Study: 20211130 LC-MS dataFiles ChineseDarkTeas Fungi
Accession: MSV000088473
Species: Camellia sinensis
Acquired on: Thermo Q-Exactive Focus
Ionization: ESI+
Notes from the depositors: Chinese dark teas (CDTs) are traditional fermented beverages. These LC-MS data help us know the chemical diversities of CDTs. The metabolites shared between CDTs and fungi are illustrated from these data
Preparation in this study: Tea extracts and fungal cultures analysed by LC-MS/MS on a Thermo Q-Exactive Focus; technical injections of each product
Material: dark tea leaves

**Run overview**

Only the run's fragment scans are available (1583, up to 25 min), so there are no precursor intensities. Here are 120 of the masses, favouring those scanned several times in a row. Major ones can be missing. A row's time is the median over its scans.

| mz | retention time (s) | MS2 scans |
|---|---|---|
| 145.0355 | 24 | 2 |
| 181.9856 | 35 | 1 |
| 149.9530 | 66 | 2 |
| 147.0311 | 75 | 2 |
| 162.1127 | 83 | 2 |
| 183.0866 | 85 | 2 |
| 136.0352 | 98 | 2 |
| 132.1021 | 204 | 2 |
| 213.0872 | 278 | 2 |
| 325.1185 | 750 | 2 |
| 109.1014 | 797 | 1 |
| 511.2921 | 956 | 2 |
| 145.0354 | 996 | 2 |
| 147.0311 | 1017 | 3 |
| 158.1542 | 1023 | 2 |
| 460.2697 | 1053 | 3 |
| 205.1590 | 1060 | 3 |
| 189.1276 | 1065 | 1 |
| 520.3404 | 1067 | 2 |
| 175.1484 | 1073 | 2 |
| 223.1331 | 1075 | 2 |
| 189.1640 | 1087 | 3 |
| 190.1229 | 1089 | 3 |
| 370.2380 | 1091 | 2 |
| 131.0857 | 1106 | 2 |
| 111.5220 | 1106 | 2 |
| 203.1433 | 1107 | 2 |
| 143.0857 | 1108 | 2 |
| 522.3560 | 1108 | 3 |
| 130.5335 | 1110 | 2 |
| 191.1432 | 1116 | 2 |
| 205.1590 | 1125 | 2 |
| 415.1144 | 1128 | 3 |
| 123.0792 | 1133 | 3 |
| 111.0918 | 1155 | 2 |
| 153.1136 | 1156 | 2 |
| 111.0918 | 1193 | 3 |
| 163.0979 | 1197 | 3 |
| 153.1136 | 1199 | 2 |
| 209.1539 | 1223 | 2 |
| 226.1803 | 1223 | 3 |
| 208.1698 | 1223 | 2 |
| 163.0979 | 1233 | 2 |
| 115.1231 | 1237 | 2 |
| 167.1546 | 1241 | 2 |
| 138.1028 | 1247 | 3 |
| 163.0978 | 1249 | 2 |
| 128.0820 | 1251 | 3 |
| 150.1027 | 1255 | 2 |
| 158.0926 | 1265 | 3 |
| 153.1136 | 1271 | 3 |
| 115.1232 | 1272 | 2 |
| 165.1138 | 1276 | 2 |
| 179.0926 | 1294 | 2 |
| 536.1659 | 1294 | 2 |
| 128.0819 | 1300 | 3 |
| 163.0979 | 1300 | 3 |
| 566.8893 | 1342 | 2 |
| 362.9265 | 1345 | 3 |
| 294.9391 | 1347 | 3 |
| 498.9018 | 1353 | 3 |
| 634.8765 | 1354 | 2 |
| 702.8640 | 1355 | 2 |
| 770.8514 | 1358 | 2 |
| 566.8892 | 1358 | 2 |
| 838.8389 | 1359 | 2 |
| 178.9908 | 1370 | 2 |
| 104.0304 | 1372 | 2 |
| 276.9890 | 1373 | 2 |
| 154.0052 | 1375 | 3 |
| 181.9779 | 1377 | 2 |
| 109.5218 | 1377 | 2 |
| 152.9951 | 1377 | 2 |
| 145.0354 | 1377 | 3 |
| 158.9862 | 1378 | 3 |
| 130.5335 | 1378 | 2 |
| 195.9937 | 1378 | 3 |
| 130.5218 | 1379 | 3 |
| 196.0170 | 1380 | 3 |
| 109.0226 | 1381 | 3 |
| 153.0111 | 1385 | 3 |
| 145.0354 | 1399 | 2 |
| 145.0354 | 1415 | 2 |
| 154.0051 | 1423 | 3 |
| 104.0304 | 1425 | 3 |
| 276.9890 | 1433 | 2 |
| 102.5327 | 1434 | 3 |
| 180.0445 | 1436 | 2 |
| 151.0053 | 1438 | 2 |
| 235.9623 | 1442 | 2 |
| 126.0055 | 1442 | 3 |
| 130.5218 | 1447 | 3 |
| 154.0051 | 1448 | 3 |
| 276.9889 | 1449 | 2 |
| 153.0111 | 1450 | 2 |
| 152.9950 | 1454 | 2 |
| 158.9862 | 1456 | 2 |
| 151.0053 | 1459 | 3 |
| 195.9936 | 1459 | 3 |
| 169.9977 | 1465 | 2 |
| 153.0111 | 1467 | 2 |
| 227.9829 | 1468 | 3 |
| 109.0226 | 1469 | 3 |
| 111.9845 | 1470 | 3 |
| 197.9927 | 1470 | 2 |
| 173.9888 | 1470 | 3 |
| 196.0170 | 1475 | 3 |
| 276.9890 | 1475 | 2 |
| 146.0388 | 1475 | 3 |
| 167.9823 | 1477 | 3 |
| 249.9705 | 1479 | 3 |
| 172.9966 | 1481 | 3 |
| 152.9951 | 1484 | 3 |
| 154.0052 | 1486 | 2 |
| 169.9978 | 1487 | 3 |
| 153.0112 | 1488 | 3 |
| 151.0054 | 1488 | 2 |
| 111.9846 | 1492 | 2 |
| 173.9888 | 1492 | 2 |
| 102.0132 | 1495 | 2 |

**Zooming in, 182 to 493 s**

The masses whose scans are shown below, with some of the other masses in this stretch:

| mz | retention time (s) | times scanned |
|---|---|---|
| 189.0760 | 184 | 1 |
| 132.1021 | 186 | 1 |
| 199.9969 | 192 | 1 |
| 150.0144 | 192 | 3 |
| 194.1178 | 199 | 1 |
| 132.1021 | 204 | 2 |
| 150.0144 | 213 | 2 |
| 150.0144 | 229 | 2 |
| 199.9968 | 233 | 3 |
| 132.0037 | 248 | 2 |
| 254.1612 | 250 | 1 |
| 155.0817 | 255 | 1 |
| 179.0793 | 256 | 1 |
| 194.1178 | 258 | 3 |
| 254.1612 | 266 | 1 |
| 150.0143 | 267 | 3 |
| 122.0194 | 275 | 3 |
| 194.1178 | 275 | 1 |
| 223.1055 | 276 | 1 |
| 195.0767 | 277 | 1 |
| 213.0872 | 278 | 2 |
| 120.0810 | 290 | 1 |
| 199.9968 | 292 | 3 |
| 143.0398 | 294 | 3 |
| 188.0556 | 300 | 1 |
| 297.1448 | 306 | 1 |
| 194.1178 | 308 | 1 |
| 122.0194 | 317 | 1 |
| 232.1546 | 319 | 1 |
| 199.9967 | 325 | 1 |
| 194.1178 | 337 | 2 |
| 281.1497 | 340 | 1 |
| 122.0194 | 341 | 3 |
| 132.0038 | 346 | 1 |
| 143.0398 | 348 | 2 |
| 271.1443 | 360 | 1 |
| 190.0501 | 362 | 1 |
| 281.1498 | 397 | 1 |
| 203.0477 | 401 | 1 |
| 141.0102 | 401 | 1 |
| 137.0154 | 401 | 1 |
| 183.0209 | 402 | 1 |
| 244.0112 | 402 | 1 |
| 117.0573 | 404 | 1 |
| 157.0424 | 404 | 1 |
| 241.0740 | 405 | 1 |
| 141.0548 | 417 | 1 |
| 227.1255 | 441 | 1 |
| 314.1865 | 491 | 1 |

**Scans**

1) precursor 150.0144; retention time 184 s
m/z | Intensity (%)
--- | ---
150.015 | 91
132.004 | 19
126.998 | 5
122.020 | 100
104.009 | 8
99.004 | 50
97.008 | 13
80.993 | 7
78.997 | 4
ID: Neutral losses: H2O to 132.004, CO to 122.020.

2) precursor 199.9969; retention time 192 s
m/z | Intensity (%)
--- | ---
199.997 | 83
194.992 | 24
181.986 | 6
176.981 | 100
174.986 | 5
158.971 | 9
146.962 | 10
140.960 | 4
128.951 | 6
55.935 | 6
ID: Reads as inorganic or metal-containing ion.

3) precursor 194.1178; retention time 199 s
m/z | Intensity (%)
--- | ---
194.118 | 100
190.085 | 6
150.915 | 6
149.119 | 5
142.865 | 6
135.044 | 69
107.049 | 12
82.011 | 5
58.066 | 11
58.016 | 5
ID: C11H16NO2+; most likely C11H16NO2 as [M]+. No structure assigned.
Peaks: 58.066: C3H8N+; 107.049: C7H7O+; 135.044: C8H7O2+; 194.118: precursor
Chance of each structure for C11H16NO2 [M]+: 51% (4-carboxyphenyl)methyl-trimethylazanium, C[N+](C)(C)Cc1ccc(C(=O)O)cc1; 6% (3-carboxyphenyl)methyl-trimethylazanium, C[N+](C)(C)Cc1cccc(C(=O)O)c1; 43% not listed

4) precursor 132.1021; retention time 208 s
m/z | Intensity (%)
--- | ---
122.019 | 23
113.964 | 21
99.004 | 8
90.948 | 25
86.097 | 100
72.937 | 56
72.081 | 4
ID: C6H14NO2+; most likely C6H13NO2 as [M+H]+. No structure assigned. Some main peaks are unassigned, so the spectrum may be mixed.

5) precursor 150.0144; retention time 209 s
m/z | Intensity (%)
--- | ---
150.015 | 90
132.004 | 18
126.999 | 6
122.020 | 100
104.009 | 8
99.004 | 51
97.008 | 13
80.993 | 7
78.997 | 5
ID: Neutral losses: H2O to 132.004, CO to 122.020.

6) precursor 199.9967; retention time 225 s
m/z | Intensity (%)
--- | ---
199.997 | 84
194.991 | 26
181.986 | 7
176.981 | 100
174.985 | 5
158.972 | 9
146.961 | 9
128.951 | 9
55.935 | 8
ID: Reads as inorganic or metal-containing ion.

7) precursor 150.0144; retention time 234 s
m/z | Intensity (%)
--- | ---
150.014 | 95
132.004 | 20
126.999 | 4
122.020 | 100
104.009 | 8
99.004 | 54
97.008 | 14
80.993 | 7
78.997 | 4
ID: Neutral losses: H2O to 132.004, CO to 122.020.

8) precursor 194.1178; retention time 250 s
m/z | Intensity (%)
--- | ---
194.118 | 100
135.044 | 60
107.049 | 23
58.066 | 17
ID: C11H16NO2+; most likely C11H16NO2 as [M]+. No structure assigned.
Peaks: 58.066: C3H8N+; 107.049: C7H7O+; 135.044: C8H7O2+; 194.118: precursor
Chance of each structure for C11H16NO2 [M]+: 52% (4-carboxyphenyl)methyl-trimethylazanium, C[N+](C)(C)Cc1ccc(C(=O)O)cc1; 6% (3-carboxyphenyl)methyl-trimethylazanium, C[N+](C)(C)Cc1cccc(C(=O)O)c1; 42% not listed

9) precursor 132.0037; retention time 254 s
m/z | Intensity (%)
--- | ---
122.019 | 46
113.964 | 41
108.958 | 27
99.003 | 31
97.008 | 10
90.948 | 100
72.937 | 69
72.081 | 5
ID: Reads as inorganic or metal-containing ion.

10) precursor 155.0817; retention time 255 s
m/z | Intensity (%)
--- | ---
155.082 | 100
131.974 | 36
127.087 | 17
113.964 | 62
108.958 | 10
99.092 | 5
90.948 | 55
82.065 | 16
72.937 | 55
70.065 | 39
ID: Ion formula C7H11N2O2+; adduct and structure open. Some main peaks are unassigned, so the spectrum may be mixed.

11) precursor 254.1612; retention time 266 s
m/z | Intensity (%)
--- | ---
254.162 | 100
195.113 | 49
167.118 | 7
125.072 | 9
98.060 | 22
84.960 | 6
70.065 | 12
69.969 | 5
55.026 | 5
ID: [M+H]+ of C11H19N5O2; a weak lead is Verpacamide A, NC(N)=NCCCC1NC(=O)C2CCCN2C1=O or something close to it.
Peaks: 70.065: C4H8N+; 98.060: C5H8NO+; 125.072: C6H9N2O+; 167.118: C9H15N2O+; 195.113: C10H15N2O2+; 254.162: precursor

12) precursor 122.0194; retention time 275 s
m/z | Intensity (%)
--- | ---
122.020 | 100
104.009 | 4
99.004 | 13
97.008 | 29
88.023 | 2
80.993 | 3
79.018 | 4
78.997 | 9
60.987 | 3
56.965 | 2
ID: Neutral losses: H2O to 104.009.

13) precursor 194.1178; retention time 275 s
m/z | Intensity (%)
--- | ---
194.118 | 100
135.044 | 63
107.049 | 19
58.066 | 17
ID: C11H16NO2+; most likely C11H16NO2 as [M]+. No structure assigned.
Peaks: 58.066: C3H8N+; 107.049: C7H7O+; 135.044: C8H7O2+; 194.118: precursor
Chance of each structure for C11H16NO2 [M]+: 52% (4-carboxyphenyl)methyl-trimethylazanium, C[N+](C)(C)Cc1ccc(C(=O)O)cc1; 6% (3-carboxyphenyl)methyl-trimethylazanium, C[N+](C)(C)Cc1cccc(C(=O)O)c1; 42% not listed

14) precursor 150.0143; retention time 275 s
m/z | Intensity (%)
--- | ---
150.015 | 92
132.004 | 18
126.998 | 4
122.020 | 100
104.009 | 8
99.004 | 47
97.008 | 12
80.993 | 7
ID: Neutral losses: H2O to 132.004, CO to 122.020.

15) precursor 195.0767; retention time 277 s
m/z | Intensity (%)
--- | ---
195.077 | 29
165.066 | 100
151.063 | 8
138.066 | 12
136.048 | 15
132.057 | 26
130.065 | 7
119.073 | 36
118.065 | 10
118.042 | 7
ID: Ion formula C9H11N2O3+; adduct and structure open.
Peaks: 118.065: C8H8N+; 119.073: C8H9N+•; 165.066: C8H9N2O2+; 195.077: precursor

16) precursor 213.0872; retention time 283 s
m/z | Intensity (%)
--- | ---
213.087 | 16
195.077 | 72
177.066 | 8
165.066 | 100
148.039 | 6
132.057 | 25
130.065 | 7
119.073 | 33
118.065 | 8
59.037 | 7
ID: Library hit: c1cc(C(O)C(N)CO)ccc1[N+](=O)[O-]; C9H12N2O4; [M+H]+. Stereochemistry is not determined.
Peaks: 118.065: C8H8N+; 119.073: C8H9N+•; 148.039: C8H6NO2+; 165.066: C8H9N2O2+; 177.066: C9H9N2O2+; 195.077: C9H11N2O3+; 213.087: precursor

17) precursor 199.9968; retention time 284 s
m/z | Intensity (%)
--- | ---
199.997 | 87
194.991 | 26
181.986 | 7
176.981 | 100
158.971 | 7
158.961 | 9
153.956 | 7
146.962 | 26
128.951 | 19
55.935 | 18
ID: Reads as inorganic or metal-containing ion.

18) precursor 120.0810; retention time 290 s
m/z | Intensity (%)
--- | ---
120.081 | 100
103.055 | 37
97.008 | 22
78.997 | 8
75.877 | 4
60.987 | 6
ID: Ion formula C8H10N+; adduct and structure open.

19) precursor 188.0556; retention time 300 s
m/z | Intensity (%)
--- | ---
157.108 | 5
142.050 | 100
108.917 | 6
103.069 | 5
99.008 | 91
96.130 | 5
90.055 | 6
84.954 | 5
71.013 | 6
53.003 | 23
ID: [M+H]+ of C7H9NO5; best candidate, uncertain: 3-{[(1S)-1-carboxyethyl]carbamoyl}prop-2-enoic acid, CC(NC(=O)C=CC(=O)O)C(=O)O.
Peaks: 53.003: C3HO+; 71.013: C3H3O2+; 90.055: C3H8NO2+; 99.008: C4H3O3+; 142.050: C6H8NO3+
Chance of each structure for C7H9NO5 [M+H]+: 69% 3-{[(1S)-1-carboxyethyl]carbamoyl}prop-2-enoic acid, CC(NC(=O)C=CC(=O)O)C(=O)O; 31% not listed

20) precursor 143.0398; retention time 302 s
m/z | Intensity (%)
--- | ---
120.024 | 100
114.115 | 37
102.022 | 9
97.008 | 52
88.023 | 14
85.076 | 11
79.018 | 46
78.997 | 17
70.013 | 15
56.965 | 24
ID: Unassigned.

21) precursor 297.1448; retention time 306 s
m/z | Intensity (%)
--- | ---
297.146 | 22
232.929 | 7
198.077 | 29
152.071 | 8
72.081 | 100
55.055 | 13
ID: Likely CC(C)C(N)C(=O)NC(Cc1ccc(O)c(O)c1)C(=O)O or a close isomer (C14H20N2O5, [M+H]+). Likely class: Carboxylic acids and derivatives.
Peaks: 55.055: C4H7+; 72.081: C4H10N+; 152.071: C8H10NO2+; 198.077: C9H12NO4+; 297.146: precursor

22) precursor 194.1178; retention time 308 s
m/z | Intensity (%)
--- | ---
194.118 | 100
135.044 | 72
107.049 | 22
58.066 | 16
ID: C11H16NO2+; most likely C11H16NO2 as [M]+. No structure assigned.
Peaks: 58.066: C3H8N+; 107.049: C7H7O+; 135.044: C8H7O2+; 194.118: precursor
Chance of each structure for C11H16NO2 [M]+: 52% (4-carboxyphenyl)methyl-trimethylazanium, C[N+](C)(C)Cc1ccc(C(=O)O)cc1; 6% (3-carboxyphenyl)methyl-trimethylazanium, C[N+](C)(C)Cc1cccc(C(=O)O)c1; 42% not listed

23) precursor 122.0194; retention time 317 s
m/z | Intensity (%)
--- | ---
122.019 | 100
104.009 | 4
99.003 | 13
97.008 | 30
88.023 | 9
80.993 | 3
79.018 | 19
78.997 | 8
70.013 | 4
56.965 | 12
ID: Neutral losses: H2O to 104.009.

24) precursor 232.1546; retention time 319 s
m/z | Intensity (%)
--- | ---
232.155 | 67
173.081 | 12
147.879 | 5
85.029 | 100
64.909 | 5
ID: Ion formula C11H22NO4+; adduct and structure open.
Peaks: 85.029: C4H5O2+; 173.081: C8H13O4+; 232.155: precursor

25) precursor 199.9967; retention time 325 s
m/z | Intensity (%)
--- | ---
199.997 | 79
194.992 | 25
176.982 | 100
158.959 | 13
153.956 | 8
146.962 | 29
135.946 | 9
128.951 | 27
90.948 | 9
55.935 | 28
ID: Reads as inorganic or metal-containing ion.

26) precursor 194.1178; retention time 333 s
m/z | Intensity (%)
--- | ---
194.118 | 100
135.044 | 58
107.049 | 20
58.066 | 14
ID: C11H16NO2+; most likely C11H16NO2 as [M]+. No structure assigned.
Peaks: 58.066: C3H8N+; 107.049: C7H7O+; 135.044: C8H7O2+; 194.118: precursor
Chance of each structure for C11H16NO2 [M]+: 52% (4-carboxyphenyl)methyl-trimethylazanium, C[N+](C)(C)Cc1ccc(C(=O)O)cc1; 6% (3-carboxyphenyl)methyl-trimethylazanium, C[N+](C)(C)Cc1cccc(C(=O)O)c1; 42% not listed

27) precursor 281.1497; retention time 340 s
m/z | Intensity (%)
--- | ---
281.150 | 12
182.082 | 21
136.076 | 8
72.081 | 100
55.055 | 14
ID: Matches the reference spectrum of Val-Tyr. Formula C14H20N2O4, ion [M+H]+, structure N(C(=O)C(N)C(C)C)C(Cc1ccc(O)cc1)C(=O)O.
Peaks: 55.055: C4H7+; 72.081: C4H10N+ valine immonium; 136.076: C8H10NO+ tyrosine immonium; 182.082: C9H12NO3+ (*NC(Cc1ccc(O)cc1)C(=O)O); 281.150: precursor

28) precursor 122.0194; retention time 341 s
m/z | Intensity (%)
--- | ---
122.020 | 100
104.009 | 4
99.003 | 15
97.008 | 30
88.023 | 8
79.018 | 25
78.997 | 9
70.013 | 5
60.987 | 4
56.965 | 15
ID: Neutral losses: H2O to 104.009.

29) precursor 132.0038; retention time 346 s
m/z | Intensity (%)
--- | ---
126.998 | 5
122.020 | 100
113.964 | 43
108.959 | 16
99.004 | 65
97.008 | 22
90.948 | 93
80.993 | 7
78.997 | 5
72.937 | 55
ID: Reads as inorganic or metal-containing ion.

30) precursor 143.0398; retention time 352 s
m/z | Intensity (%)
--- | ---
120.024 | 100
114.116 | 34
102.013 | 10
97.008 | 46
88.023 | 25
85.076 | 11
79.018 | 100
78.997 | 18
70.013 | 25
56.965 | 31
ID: No confident match or formula.

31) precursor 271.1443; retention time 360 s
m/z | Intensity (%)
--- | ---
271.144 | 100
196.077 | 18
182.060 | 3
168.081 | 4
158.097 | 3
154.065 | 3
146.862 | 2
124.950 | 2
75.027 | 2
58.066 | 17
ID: C16H19N2O2+; most likely C16H18N2O2 as [M+H]+. No structure assigned.
Peaks: 58.066: C3H8N+; 154.065: C11H8N+; 158.097: C11H12N+; 168.081: C12H10N+; 182.060: C12H8NO+; 196.077: C13H10NO+; 271.144: precursor
Chance of each structure for C16H18N2O2 [M+H]+: 26% 2-anilino-N-(3-hydroxypropyl)benzamide, O=C(NCCCO)c1ccccc1Nc1ccccc1; 3% CN1CC(C(=O)O)CC2c3cccc4[nH]cc(c34)CC21; 3% CCN1CCc2nc3ccccc3c(CC(=O)O)c2C1; 3% Cc1cccc2ccc(C=CC(=O)N(C)CCO)nc12; 65% not listed

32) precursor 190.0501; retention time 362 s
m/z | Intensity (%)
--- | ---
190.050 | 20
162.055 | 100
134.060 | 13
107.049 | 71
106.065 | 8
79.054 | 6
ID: Ion formula C10H8NO3+; adduct and structure open.
Peaks: 106.065: C7H8N+; 107.049: C7H7O+; 134.060: C8H8NO+; 162.055: C9H8NO2+; 190.050: precursor

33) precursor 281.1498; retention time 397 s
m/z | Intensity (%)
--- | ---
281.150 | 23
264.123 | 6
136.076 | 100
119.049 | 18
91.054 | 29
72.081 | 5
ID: Tyrosyl-Valine, C14H20N2O4, [M+H]+, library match (level 2). SMILES c1(O)ccc(CC(N)C(=O)NC(C(=O)O)C(C)C)cc1.
Peaks: 72.081: C4H10N+ valine immonium; 91.054: C7H7+ benzyl/tropylium; 119.049: C8H7O+; 136.076: C8H10NO+ tyrosine immonium; 264.123: C14H18NO4+; 281.150: precursor

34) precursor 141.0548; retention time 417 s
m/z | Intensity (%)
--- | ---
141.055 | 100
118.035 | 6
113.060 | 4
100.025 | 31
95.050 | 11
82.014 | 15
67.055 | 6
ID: Best ion formula, uncertain: C7H9O3+.

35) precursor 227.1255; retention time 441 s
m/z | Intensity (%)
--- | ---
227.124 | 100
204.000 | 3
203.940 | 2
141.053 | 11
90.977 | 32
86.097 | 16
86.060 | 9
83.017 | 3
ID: By mass alone: 86.097 C5H12N+. Often a marker: 86.097 (leucine or isoleucine immonium); isomers are possible.

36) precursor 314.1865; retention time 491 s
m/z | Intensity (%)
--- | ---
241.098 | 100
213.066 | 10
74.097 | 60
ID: C18H24N3O2+; most likely C18H23N3O2 as [M+H]+. No structure assigned.
Peaks: 74.097: C4H12N+; 213.066: C12H9N2O2+; 241.098: C14H13N2O2+

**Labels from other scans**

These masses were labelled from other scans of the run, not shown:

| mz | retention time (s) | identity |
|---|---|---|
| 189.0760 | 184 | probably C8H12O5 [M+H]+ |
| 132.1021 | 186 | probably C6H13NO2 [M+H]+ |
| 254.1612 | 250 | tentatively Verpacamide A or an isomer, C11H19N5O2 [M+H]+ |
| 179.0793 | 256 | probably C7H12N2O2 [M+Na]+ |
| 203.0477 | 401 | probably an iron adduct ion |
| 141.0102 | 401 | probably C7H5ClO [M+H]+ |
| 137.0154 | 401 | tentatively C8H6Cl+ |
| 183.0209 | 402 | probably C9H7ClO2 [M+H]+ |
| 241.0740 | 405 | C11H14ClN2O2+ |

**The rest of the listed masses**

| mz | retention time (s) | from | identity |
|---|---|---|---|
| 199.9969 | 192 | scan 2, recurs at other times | probably an inorganic or metal-containing ion (perhaps background, or a peak's tail) |
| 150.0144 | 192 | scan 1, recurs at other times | no label (perhaps background, or a peak's tail) |
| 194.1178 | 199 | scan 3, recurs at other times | probably C11H16NO2 [M]+ (perhaps background, or a peak's tail) |
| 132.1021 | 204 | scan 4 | probably C6H13NO2 [M+H]+ (the spectrum may be mixed) |
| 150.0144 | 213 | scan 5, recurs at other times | no label (perhaps background, or a peak's tail) |
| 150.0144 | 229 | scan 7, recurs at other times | no label (perhaps background, or a peak's tail) |
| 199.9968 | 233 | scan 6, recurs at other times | probably an inorganic or metal-containing ion (perhaps background, or a peak's tail) |
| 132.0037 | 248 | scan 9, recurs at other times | probably an inorganic or metal-containing ion (perhaps background, or a peak's tail) |
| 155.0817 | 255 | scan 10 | probably C7H11N2O2+ (the spectrum may be mixed) |
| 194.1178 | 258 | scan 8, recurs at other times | probably C11H16NO2 [M]+ (perhaps background, or a peak's tail) |
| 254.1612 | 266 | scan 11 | tentatively Verpacamide A or an isomer, C11H19N5O2 [M+H]+ |
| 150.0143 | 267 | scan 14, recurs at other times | no label (perhaps background, or a peak's tail) |
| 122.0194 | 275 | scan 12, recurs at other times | no label (perhaps background, or a peak's tail) |
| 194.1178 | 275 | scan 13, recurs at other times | probably C11H16NO2 [M]+ (perhaps background, or a peak's tail) |
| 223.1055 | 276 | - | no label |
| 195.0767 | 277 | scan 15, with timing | probably [M+H-H2O]+ of the molecule that gives 213.0872 (putatively NC(CO)C(O)c1ccc([N+](=O)[O-])cc1) |
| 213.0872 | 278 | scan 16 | putatively NC(CO)C(O)c1ccc([N+](=O)[O-])cc1, C9H12N2O4 [M+H]+ |
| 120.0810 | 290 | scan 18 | probably C8H10N+ |
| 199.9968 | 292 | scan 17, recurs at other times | probably an inorganic or metal-containing ion (perhaps background, or a peak's tail) |
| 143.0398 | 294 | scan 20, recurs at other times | no label (perhaps background, or a peak's tail) |
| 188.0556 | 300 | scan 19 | tentatively 3-{[(1S)-1-carboxyethyl]carbamoyl}prop-2-enoic acid, C7H9NO5 [M+H]+ |
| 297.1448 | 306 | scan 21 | likely CC(C)C(N)C(=O)NC(Cc1ccc(O)c(O)c1)C(=O)O or an isomer, C14H20N2O5 [M+H]+ |
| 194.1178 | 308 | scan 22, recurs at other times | probably C11H16NO2 [M]+ (perhaps background, or a peak's tail) |
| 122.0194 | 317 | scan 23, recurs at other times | no label (perhaps background, or a peak's tail) |
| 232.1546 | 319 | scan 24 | C11H22NO4+ |
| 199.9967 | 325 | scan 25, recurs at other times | probably an inorganic or metal-containing ion (perhaps background, or a peak's tail) |
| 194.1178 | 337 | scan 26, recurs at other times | probably C11H16NO2 [M]+ (perhaps background, or a peak's tail) |
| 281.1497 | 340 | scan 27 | putatively Val-Tyr, C14H20N2O4 [M+H]+ |
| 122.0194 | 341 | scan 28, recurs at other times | no label (perhaps background, or a peak's tail) |
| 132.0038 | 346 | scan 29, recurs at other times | probably an inorganic or metal-containing ion (perhaps background, or a peak's tail) |
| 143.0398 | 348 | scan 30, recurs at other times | no label (perhaps background, or a peak's tail) |
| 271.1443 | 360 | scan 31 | probably C16H18N2O2 [M+H]+ |
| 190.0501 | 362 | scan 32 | C10H8NO3+ |
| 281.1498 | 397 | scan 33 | putatively Tyrosyl-Valine, C14H20N2O4 [M+H]+ |
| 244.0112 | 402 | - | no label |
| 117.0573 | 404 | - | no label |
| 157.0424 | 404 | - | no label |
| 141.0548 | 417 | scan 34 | tentatively C7H9O3+ |
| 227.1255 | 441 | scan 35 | no label |
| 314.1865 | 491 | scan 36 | probably C18H23N3O2 [M+H]+ |

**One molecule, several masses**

- At 278 s, 2 masses probably come from one molecule, putatively NC(CO)C(O)c1ccc([N+](=O)[O-])cc1 (C9H12N2O4): 213.0872 [M+H]+ and 195.0767 [M+H-H2O]+.